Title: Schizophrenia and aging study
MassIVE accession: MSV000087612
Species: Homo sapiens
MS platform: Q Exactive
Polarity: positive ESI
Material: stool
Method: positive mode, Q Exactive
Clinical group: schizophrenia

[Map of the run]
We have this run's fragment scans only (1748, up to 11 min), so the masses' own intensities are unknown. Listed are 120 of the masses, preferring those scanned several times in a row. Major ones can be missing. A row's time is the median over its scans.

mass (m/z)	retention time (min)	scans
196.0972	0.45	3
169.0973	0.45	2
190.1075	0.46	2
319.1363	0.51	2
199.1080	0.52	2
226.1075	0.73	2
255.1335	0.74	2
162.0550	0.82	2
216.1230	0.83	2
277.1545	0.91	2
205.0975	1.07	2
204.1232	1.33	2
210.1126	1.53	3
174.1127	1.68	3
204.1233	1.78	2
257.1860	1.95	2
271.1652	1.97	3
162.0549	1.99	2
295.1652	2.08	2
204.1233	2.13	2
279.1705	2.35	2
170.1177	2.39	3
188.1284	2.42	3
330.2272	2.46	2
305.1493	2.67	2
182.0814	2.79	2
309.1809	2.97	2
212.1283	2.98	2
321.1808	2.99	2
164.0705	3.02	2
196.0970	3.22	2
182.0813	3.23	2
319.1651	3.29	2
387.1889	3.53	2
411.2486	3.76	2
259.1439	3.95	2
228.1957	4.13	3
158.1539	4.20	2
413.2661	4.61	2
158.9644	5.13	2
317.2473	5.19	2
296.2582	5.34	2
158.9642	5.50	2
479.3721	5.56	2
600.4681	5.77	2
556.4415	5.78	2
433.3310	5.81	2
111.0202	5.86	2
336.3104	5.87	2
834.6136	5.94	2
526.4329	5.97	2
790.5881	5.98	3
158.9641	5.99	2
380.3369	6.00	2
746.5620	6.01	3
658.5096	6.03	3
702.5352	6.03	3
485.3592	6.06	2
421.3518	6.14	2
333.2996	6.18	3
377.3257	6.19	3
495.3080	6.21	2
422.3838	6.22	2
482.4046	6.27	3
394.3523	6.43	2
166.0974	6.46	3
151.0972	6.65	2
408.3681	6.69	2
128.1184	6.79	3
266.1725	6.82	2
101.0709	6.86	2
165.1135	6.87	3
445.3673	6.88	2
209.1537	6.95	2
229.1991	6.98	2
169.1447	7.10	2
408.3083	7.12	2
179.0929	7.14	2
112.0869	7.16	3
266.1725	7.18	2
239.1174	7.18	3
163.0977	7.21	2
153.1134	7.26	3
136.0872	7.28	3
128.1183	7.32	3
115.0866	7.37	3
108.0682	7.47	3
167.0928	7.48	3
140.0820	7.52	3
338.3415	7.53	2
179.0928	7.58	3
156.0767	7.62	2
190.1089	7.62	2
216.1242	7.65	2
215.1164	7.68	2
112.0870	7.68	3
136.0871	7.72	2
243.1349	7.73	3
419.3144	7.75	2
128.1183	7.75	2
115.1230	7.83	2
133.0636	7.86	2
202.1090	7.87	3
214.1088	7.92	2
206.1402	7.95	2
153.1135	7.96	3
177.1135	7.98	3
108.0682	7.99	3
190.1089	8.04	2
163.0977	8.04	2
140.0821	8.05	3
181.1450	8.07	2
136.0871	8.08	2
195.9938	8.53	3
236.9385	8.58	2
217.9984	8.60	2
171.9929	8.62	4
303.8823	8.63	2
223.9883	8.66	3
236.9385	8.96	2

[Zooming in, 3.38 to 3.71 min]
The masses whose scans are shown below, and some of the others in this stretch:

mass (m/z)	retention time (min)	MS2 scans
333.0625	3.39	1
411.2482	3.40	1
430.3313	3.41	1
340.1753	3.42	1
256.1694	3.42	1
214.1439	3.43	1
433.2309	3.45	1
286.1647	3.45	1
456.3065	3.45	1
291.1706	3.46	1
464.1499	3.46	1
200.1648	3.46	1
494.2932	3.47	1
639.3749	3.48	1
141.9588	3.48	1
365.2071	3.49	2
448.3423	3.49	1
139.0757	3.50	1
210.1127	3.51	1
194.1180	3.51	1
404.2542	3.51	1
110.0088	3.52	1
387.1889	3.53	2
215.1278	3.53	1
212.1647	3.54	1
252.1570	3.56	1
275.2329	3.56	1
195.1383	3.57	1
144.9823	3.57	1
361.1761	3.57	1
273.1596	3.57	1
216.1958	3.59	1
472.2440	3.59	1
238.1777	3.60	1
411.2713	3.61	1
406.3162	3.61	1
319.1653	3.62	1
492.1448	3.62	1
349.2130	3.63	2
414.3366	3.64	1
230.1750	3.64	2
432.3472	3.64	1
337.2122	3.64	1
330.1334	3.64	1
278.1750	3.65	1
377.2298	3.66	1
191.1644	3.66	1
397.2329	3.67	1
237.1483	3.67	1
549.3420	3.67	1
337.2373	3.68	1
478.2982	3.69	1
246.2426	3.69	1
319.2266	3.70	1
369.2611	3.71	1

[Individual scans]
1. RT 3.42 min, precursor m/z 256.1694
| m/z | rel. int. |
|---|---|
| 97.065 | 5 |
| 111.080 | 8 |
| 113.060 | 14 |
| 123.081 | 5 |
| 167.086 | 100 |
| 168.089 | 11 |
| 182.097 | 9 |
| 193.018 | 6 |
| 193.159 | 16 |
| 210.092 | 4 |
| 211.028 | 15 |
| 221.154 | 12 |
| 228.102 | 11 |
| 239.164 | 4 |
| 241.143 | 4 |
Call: Composition C17H22NO+; not identified further. Likely class: Benzene and substituted derivatives.
Fragment ions: 97.065 C6H9O+; 111.080 C7H11O+; 123.081 C8H11O+; 167.086 C13H11+ loss of C4H11NO; 182.097 C13H12N+ loss of C4H10O

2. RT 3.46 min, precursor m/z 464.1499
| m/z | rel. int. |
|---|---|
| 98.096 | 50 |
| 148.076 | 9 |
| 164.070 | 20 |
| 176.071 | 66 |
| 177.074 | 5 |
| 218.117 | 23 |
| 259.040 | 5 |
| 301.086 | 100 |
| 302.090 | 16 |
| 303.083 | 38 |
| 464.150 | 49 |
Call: Tentatively O=C1CCc2ccc(OCCCCN3CCN(c4ccc(O)c(Cl)c4Cl)CC3)cc2N1 (C23H27Cl2N3O3, [M+H]+). Likely class: Diazinanes.
Chance of each structure for C23H27Cl2N3O3 [M+H]+: O=C1CCc2ccc(OCCCCN3CCN(c4ccc(O)c(Cl)c4Cl)CC3)cc2N1 (0.59); O=C1CCc2ccc(OCCCCN3CC[N+]([O-])(c4cccc(Cl)c4Cl)CC3)cc2N1 (0.06); O=C1CCc2ccc(OCCCC[N+]3([O-])CCN(c4cccc(Cl)c4Cl)CC3)cc2N1 (0.05); other (0.30)
Fragment ions: 98.096 C6H12N+; 148.076 C9H10NO+; 164.070 C9H10NO2+; 176.071 C10H10NO2+; 218.117 C13H16NO2+; 259.040 C11H13Cl2N2O+; 301.086 C14H19Cl2N2O+; 464.150 C23H28Cl2N3O3+ precursor

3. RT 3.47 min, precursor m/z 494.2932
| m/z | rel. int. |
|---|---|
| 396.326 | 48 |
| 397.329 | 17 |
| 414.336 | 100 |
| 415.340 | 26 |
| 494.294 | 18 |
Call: Ion C27H44NO5S+, likely [M+H]+ of C27H43NO5S; structure open.
Fragment ions: 396.326 C27H42NO+ loss of H2O4S; 414.336 C27H44NO2+ loss of SO3; 494.294 C27H44NO5S+ precursor

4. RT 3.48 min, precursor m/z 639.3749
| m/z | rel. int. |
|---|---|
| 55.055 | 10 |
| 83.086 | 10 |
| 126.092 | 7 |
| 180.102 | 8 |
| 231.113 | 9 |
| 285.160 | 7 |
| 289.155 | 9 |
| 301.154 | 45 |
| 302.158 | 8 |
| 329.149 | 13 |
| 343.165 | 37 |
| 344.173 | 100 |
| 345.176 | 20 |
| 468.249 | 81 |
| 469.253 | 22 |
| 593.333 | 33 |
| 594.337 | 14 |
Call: Best ion formula, uncertain: C35H51N4O7+. Likely class: Tetrapyrroles and derivatives.
Fragment ions: 55.055 C4H7+; 83.086 C6H11+; 126.092 C7H12NO+; 180.102 C10H14NO2+; 231.113 C13H15N2O2+; 285.160 C17H21N2O2+; 289.155 C16H21N2O3+; 301.154 C17H21N2O3+; 329.149 C18H21N2O4+; 343.165 C19H23N2O4+; 344.173 C19H24N2O4+•; 468.249 C26H34N3O5+; 593.333 C33H45N4O6+ loss of C2H6O

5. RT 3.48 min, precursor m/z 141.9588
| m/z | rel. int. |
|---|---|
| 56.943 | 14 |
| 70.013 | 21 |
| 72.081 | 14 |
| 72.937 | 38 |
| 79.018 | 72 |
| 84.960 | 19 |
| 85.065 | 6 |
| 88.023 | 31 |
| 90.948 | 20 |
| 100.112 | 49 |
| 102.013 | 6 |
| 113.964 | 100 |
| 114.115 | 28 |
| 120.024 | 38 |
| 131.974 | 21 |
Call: Probably not a sample metabolite as such: iron adduct ion, FeC3H4NO2+.

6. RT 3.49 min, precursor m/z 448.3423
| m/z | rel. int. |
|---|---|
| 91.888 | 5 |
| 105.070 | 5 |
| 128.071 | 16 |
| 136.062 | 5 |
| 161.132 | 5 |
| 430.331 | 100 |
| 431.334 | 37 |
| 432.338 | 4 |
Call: Composition C27H46NO4+; not identified further. Likely class: Steroids and steroid derivatives. This scan alone may not settle the call.
Fragment ions: 105.070 C8H9+; 128.071 C6H10NO2+; 161.132 C12H17+; 430.331 C27H44NO3+ loss of H2O

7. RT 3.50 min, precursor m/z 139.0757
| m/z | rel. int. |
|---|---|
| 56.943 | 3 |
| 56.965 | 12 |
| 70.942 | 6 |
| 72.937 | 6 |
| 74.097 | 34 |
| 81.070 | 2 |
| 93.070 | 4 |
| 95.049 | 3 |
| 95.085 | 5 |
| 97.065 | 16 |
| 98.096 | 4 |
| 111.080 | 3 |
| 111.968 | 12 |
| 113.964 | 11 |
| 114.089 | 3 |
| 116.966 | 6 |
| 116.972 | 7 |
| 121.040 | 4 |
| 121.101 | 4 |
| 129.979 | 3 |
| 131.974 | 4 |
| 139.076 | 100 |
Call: Best ion formula, uncertain: C8H11O2+. This spectrum alone may not be enough to confirm it.

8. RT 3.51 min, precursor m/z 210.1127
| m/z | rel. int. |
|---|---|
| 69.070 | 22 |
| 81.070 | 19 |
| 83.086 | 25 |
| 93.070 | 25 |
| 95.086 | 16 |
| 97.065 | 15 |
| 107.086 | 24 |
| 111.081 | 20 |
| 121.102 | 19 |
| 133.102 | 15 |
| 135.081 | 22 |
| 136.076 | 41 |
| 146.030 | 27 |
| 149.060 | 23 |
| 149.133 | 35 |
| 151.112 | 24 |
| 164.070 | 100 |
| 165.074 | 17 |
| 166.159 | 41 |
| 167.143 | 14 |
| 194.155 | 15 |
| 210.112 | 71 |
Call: Best ion formula, uncertain: C11H16NO3+.
Fragment ions: 69.070 C5H9+; 81.070 C6H9+; 83.086 C6H11+; 93.070 C7H9+; 95.086 C7H11+; 97.065 C6H9O+; 107.086 C8H11+; 111.081 C7H11O+ loss of C4H5NO2; 121.102 C9H13+ loss of C2H3NO3; 133.102 C10H13+ loss of CH3NO3; 135.081 C9H11O+ loss of C2H5NO2; 136.076 C8H10NO+ loss of C3H6O2; 149.060 C9H9O2+ loss of C2H7NO; 151.112 C10H15O+ loss of CHNO2; 164.070 C9H10NO2+ loss of C2H6O; 210.112 C11H16NO3+ precursor

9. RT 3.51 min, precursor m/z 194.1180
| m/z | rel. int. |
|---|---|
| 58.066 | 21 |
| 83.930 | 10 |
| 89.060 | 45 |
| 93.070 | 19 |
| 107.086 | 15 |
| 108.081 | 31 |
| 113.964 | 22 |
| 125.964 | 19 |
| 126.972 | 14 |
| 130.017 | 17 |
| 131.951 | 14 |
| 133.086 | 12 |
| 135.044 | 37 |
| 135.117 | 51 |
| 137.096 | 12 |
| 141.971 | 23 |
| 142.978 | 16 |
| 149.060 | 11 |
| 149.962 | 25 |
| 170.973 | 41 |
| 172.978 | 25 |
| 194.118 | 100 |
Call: Best ion formula, uncertain: C11H16NO2+. This scan alone may not settle the call.
Fragment ions: 58.066 C3H8N+; 93.070 C7H9+; 107.086 C8H11+ loss of C3H5NO2; 108.081 C7H10N+ loss of C4H6O2; 135.044 C8H7O2+ loss of C3H9N; 135.117 C10H15+ loss of CHNO2; 137.096 C9H13O+ loss of C2H3NO; 149.060 C9H9O2+ loss of C2H7N; 194.118 C11H16NO2+ precursor

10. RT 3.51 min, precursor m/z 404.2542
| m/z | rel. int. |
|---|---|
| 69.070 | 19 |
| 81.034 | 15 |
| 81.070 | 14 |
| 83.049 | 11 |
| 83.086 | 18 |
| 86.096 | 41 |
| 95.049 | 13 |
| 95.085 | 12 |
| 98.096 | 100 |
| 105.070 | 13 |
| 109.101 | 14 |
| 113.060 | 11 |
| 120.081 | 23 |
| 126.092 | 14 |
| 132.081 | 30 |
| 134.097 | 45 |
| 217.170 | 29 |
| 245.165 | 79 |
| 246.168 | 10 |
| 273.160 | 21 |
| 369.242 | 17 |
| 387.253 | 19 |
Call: Ranked ion formulas (unconfirmed): C22H34N3O4+, score 0.71. If right, neutral C22H33N3O4, [M+H]+. If C22H34N3O4+: fragment formulas: 273.160 C16H21N2O2+, 245.165 C15H21N2O+, 217.170 C14H21N2+, 134.097 C9H12N+, 132.081 C9H10N+, 126.092 C7H12NO+, 120.081 C8H10N+, 113.060 C6H9O2+, 109.101 C8H13+, 105.070 C8H9+, 98.096 C6H12N+, 95.085 C7H11+, 95.049 C6H7O+, 86.096 C5H12N+, 83.086 C6H11+, 83.049 C5H7O+, 81.070 C6H9+, 81.034 C5H5O+, 69.070 C5H9+. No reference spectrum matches.

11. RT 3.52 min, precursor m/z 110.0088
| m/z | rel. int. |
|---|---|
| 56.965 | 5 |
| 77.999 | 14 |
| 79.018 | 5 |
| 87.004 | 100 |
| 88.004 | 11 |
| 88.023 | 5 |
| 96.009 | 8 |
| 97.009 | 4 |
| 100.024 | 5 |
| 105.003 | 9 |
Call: Probably not a sample metabolite as such: magnesium adduct ion, MgC3H4NO2+.

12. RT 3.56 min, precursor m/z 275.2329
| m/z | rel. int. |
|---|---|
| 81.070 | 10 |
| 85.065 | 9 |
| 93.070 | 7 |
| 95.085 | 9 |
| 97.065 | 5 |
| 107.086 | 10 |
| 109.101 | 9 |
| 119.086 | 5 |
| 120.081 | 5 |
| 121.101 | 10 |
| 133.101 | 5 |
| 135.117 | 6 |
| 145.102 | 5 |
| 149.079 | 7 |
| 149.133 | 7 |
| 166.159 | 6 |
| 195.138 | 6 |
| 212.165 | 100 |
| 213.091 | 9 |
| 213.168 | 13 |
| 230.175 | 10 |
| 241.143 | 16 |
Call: Best ion formula, uncertain: C14H31N2O3+. This scan alone may not settle the call.
Fragment ions: 81.070 C6H9+; 85.065 C5H9O+; 93.070 C7H9+; 95.085 C7H11+; 97.065 C6H9O+; 107.086 C8H11+; 109.101 C8H13+; 119.086 C9H11+; 120.081 C8H10N+; 121.101 C9H13+; 133.101 C10H13+; 135.117 C10H15+; 145.102 C11H13+; 149.133 C11H17+; 166.159 C11H20N+; 212.165 C12H22NO2+; 230.175 C12H24NO3+ loss of C2H7N

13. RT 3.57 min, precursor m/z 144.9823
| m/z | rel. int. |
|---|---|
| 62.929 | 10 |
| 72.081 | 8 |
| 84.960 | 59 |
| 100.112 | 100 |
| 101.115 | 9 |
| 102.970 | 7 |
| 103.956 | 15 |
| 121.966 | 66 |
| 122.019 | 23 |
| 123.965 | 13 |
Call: Reads as inorganic or metal-containing ion.

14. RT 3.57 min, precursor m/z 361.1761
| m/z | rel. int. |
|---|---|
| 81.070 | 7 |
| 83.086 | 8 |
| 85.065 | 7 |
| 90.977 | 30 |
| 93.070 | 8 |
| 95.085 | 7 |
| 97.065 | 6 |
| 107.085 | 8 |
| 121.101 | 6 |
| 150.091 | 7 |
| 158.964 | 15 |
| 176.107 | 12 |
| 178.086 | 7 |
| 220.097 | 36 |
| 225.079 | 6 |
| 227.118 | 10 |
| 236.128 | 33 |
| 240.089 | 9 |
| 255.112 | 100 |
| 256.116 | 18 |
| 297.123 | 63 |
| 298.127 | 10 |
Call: Best ion formula, uncertain: C19H25N2O5+.
Fragment ions: 81.070 C6H9+; 83.086 C6H11+; 85.065 C5H9O+; 93.070 C7H9+; 95.085 C7H11+; 97.065 C6H9O+; 107.085 C8H11+; 121.101 C9H13+; 150.091 C9H12NO+; 176.107 C11H14NO+; 178.086 C10H12NO2+; 220.097 C12H14NO3+; 227.118 C14H15N2O+; 236.128 C13H18NO3+; 255.112 C15H15N2O2+; 297.123 C17H17N2O3+

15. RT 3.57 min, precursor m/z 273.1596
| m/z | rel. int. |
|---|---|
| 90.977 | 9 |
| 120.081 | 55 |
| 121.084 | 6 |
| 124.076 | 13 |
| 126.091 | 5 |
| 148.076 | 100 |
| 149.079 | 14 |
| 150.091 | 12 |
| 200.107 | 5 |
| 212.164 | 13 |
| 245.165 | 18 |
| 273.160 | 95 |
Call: Best ion formula, uncertain: C16H21N2O2+. Another ion of the same compound would help confirm this.
Fragment ions: 120.081 C8H10N+; 124.076 C7H10NO+; 126.091 C7H12NO+; 148.076 C9H10NO+; 150.091 C9H12NO+; 200.107 C13H14NO+ loss of C3H7NO; 245.165 C15H21N2O+ loss of CO; 273.160 C16H21N2O2+ precursor

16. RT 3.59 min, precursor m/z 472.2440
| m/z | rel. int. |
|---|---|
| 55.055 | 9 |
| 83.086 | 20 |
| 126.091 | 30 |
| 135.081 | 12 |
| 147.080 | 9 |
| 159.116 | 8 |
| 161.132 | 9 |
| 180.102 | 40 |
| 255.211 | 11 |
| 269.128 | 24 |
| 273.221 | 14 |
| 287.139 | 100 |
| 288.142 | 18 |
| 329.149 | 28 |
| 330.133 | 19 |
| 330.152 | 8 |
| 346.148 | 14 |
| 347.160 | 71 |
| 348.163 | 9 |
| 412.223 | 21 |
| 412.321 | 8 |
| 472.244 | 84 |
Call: Best ion formula, uncertain: C25H34N3O6+.
Fragment ions: 55.055 C4H7+; 83.086 C6H11+; 126.091 C7H12NO+; 135.081 C9H11O+; 147.080 C10H11O+; 159.116 C12H15+; 161.132 C12H17+; 180.102 C10H14NO2+; 255.211 C19H27+; 269.128 C16H17N2O2+; 273.221 C19H29O+; 287.139 C16H19N2O3+; 330.133 C18H20NO5+; 347.160 C18H23N2O5+; 412.223 C23H30N3O4+ loss of C2H4O2; 472.244 C25H34N3O6+ precursor

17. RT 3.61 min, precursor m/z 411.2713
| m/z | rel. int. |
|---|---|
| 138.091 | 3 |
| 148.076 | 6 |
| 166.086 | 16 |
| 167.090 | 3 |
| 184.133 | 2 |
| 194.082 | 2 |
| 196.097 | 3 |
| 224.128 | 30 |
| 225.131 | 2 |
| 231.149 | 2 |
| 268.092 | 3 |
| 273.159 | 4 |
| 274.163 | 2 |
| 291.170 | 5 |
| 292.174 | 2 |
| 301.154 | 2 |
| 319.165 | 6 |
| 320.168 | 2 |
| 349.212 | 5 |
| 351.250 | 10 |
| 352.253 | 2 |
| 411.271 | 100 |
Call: Best ion formula, uncertain: C21H40NaO6+.

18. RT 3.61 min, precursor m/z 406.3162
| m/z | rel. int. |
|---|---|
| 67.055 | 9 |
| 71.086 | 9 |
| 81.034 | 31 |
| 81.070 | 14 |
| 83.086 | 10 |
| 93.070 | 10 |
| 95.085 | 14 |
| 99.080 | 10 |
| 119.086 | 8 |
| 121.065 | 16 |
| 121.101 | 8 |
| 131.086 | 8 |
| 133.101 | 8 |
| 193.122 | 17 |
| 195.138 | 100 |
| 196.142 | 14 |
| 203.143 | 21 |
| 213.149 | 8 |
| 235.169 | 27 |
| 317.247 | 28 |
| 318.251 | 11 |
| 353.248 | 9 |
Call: Ion C21H44NO6+, likely [M+NH4]+ of C21H40O6; structure open.
Fragment ions: 67.055 C5H7+; 71.086 C5H11+; 81.034 C5H5O+; 81.070 C6H9+; 83.086 C6H11+; 93.070 C7H9+; 95.085 C7H11+; 99.080 C6H11O+; 119.086 C9H11+; 121.065 C8H9O+; 121.101 C9H13+; 131.086 C10H11+; 133.101 C10H13+; 193.122 C12H17O2+; 195.138 C12H19O2+; 203.143 C14H19O+; 213.149 C12H21O3+; 317.247 C21H33O2+

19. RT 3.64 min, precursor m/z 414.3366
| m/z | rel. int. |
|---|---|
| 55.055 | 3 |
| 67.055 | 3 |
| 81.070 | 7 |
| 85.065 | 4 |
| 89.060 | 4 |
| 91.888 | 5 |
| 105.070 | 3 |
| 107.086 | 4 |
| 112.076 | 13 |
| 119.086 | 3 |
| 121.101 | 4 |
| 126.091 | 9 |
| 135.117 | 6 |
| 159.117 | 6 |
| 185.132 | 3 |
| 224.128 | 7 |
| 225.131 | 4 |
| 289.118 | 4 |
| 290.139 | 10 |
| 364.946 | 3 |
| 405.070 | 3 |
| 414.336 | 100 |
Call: Best ion formula, uncertain: C27H44NO2+.
Fragment ions: 55.055 C4H7+; 67.055 C5H7+; 81.070 C6H9+; 85.065 C5H9O+; 105.070 C8H9+; 107.086 C8H11+; 112.076 C6H10NO+; 119.086 C9H11+; 121.101 C9H13+; 126.091 C7H12NO+; 135.117 C10H15+; 159.117 C12H15+; 185.132 C14H17+; 414.336 C27H44NO2+ precursor

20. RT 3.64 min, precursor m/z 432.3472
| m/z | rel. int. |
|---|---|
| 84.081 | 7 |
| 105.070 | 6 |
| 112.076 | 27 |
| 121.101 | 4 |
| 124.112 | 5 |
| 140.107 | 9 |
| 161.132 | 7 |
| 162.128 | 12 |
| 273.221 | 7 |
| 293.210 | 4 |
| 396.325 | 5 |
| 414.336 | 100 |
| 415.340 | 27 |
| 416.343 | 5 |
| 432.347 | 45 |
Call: Ion C27H46NO3+, likely [M+H]+ of C27H45NO3; structure open.
Fragment ions: 84.081 C5H10N+; 105.070 C8H9+; 112.076 C6H10NO+; 121.101 C9H13+; 124.112 C8H14N+; 140.107 C8H14NO+; 161.132 C12H17+; 162.128 C11H16N+; 273.221 C19H29O+; 414.336 C27H44NO2+ loss of H2O; 432.347 C27H46NO3+ precursor

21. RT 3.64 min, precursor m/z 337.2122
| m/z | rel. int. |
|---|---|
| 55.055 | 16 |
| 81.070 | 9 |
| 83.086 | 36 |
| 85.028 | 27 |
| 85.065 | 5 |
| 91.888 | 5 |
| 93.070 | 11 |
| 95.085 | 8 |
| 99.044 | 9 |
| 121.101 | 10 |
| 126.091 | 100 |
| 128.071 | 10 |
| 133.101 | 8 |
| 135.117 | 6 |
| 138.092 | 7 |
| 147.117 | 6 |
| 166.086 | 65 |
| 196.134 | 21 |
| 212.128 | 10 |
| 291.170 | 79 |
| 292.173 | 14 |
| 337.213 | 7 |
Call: Best ion formula, uncertain: C18H29N2O4+.
Fragment ions: 55.055 C4H7+; 81.070 C6H9+; 83.086 C6H11+; 85.028 C4H5O2+; 85.065 C5H9O+; 93.070 C7H9+; 95.085 C7H11+; 99.044 C5H7O2+; 121.101 C9H13+; 126.091 C7H12NO+; 128.071 C6H10NO2+; 133.101 C10H13+; 135.117 C10H15+; 138.092 C8H12NO+; 147.117 C11H15+; 166.086 C9H12NO2+; 196.134 C11H18NO2+; 212.128 C11H18NO3+; 291.170 C16H23N2O3+ loss of C2H6O; 337.213 C18H29N2O4+ precursor

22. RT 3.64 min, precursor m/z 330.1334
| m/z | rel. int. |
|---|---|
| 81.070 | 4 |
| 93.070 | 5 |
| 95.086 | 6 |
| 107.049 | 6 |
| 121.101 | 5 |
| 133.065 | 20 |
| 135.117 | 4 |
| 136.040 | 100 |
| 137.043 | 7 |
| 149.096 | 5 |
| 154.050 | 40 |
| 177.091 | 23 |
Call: Ion C18H20NO5+, likely [M+H]+ of C18H19NO5; structure open. Likely class: Benzene and substituted derivatives.
Fragment ions: 81.070 C6H9+; 93.070 C7H9+; 95.086 C7H11+; 107.049 C7H7O+; 121.101 C9H13+; 133.065 C9H9O+; 135.117 C10H15+; 136.040 C7H6NO2+; 149.096 C10H13O+; 154.050 C7H8NO3+; 177.091 C11H13O2+

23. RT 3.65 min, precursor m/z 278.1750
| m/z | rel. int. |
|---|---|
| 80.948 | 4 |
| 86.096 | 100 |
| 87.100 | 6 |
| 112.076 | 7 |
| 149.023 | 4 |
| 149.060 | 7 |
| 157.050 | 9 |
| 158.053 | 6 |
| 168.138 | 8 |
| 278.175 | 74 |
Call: [M+H]+ of C16H23NO3, probably O=C(CCCCc1ccc(O)c(O)c1)N1CCCCC1. Likely class: Piperidines.
Chance of each structure for C16H23NO3 [M+H]+: O=C(CCCCc1ccc(O)c(O)c1)N1CCCCC1 (0.78); other (0.22)
Fragment ions: 86.096 C5H12N+ (*N1CCCCC1); 112.076 C6H10NO+ (*C(=O)N1CCCCC1); 149.023 C8H5O3+; 149.060 C9H9O2+; 168.138 C10H18NO+ (*CCCCC(=O)N1CCCCC1); 278.175 C16H24NO3+ precursor

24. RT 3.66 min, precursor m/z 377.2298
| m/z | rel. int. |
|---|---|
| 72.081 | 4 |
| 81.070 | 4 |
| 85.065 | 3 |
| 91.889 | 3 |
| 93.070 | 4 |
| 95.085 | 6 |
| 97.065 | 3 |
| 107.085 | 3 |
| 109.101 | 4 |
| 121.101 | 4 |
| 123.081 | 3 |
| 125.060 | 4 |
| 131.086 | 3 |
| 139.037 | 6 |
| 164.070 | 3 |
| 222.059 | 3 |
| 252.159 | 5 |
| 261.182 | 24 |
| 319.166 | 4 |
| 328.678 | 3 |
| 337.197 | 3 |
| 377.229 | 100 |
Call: Best ion formula, uncertain: C20H34NaO5+.
Fragment ions: 81.070 C6H9+; 85.065 C5H9O+; 93.070 C7H9+; 95.085 C7H11+; 97.065 C6H9O+; 107.085 C8H11+; 109.101 C8H13+; 121.101 C9H13+; 123.081 C8H11O+; 125.060 C7H9O2+; 131.086 C10H11+; 139.037 C5H8NaO3+; 261.182 C15H26NaO2+; 377.229 C20H34NaO5+ precursor

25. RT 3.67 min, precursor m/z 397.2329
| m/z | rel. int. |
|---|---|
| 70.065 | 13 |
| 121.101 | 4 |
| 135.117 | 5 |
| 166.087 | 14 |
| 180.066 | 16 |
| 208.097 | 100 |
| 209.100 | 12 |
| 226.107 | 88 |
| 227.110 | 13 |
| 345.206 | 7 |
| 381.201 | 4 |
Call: Best ion formula, uncertain: C20H33N2O6+. Another ion of the same compound would help confirm this.
Fragment ions: 70.065 C4H8N+; 121.101 C9H13+; 135.117 C10H15+; 166.087 C9H12NO2+; 180.066 C9H10NO3+; 208.097 C11H14NO3+; 226.107 C11H16NO4+

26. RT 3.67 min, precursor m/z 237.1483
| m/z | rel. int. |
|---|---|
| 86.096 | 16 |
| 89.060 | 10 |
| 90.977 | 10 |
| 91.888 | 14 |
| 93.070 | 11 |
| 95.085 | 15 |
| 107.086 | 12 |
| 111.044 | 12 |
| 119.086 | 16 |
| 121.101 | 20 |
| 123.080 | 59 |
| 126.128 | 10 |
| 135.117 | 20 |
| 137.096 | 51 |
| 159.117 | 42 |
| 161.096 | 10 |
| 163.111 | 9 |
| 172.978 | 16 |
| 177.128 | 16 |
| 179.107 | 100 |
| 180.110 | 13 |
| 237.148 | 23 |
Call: Precursor ion composition C14H21O3+; no structure assigned.
Fragment ions: 93.070 C7H9+; 95.085 C7H11+; 107.086 C8H11+; 111.044 C6H7O2+; 119.086 C9H11+; 121.101 C9H13+; 123.080 C8H11O+; 135.117 C10H15+; 137.096 C9H13O+; 159.117 C12H15+ loss of C2H6O3; 161.096 C11H13O+ loss of C3H8O2; 163.111 C11H15O+ loss of C3H6O2; 177.128 C12H17O+ loss of C2H4O2; 179.107 C11H15O2+ loss of C3H6O; 237.148 C14H21O3+ precursor

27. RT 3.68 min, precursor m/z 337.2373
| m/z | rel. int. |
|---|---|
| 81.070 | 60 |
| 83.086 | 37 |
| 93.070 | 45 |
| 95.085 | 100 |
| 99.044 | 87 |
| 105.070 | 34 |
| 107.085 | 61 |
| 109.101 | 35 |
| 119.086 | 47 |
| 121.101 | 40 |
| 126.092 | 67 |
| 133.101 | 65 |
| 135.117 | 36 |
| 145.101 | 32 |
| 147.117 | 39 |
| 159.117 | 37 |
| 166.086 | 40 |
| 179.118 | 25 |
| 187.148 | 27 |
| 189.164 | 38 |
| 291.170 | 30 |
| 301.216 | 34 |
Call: Ion C20H33O4+, likely [M+H]+ of C20H32O4; structure open.
Fragment ions: 81.070 C6H9+; 83.086 C6H11+; 93.070 C7H9+; 95.085 C7H11+; 99.044 C5H7O2+; 105.070 C8H9+; 107.085 C8H11+; 109.101 C8H13+; 119.086 C9H11+; 121.101 C9H13+; 133.101 C10H13+; 135.117 C10H15+; 145.101 C11H13+; 147.117 C11H15+; 159.117 C12H15+; 187.148 C14H19+; 189.164 C14H21+; 301.216 C20H29O2+ loss of 2 H2O

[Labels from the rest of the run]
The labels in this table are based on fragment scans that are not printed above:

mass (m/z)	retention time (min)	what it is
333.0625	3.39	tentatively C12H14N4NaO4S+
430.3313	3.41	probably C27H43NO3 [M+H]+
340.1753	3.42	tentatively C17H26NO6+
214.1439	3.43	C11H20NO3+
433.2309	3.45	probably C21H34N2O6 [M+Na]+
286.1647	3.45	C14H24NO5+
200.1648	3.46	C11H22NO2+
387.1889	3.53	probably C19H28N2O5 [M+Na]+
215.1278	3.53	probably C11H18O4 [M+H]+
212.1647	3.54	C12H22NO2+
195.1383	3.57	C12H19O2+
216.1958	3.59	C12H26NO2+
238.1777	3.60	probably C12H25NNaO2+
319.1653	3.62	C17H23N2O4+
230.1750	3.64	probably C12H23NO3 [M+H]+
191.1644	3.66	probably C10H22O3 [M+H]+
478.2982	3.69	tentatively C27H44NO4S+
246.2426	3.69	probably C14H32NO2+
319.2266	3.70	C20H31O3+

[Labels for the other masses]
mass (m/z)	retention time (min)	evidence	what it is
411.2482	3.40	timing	probably [M+H]+ of the molecule that gives 433.2309 (C21H34N2O6)
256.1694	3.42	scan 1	C17H22NO+
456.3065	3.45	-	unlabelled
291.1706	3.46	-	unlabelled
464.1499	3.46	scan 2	tentatively O=C1CCc2ccc(OCCCCN3CCN(c4ccc(O)c(Cl)c4Cl)CC3)cc2N1, C23H27Cl2N3O3 [M+H]+
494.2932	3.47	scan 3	probably C27H43NO5S [M+H]+
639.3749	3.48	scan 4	tentatively C35H51N4O7+
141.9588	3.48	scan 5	probably an iron adduct ion
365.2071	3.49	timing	probably [M+H]+ of the molecule that gives 387.1889 (C19H28N2O5)
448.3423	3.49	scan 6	probably C27H46NO4+
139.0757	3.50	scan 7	tentatively C8H11O2+
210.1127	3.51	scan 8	tentatively C11H16NO3+
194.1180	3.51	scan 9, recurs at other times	tentatively C11H16NO2+ (perhaps background, or a peak's tail)
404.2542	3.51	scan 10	unlabelled
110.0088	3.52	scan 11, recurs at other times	probably a magnesium adduct ion (perhaps background, or a peak's tail)
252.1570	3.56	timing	probably [M+Na]+ of the molecule that gives 230.1750 (C12H23NO3)
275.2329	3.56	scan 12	tentatively C14H31N2O3+
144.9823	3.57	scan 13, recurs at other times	probably an inorganic or metal-containing ion (perhaps background, or a peak's tail)
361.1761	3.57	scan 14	tentatively C19H25N2O5+
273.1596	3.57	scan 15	tentatively C16H21N2O2+
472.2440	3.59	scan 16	tentatively C25H34N3O6+
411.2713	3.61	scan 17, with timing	probably [M+Na]+ of the molecule that gives 406.3162 (C21H40O6)
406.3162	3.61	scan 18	probably C21H40O6 [M+NH4]+
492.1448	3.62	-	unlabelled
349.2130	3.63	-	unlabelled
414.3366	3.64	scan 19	tentatively C27H44NO2+
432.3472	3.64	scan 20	probably C27H45NO3 [M+H]+
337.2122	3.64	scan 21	tentatively C18H29N2O4+
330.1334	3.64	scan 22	probably C18H19NO5 [M+H]+
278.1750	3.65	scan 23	likely O=C(CCCCc1ccc(O)c(O)c1)N1CCCCC1, C16H23NO3 [M+H]+
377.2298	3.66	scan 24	tentatively C20H34NaO5+
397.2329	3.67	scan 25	tentatively C20H33N2O6+
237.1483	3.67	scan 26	C14H21O3+
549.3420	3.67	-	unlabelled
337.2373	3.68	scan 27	probably C20H32O4 [M+H]+
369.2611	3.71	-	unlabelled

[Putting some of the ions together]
- At 3.45 min, 2 masses probably come from one molecule, C21H34N2O6: 433.2309 [M+Na]+ and 411.2482 [M+H]+.
- At 3.53 min, 2 masses probably come from one molecule, C19H28N2O5: 387.1889 [M+Na]+ and 365.2071 [M+H]+.
- At 3.61 min, 2 masses probably come from one molecule, C21H40O6: 406.3162 [M+NH4]+ and 411.2713 [M+Na]+.
- At 3.64 min, 2 masses probably come from one molecule, C12H23NO3: 230.1750 [M+H]+ and 252.1570 [M+Na]+.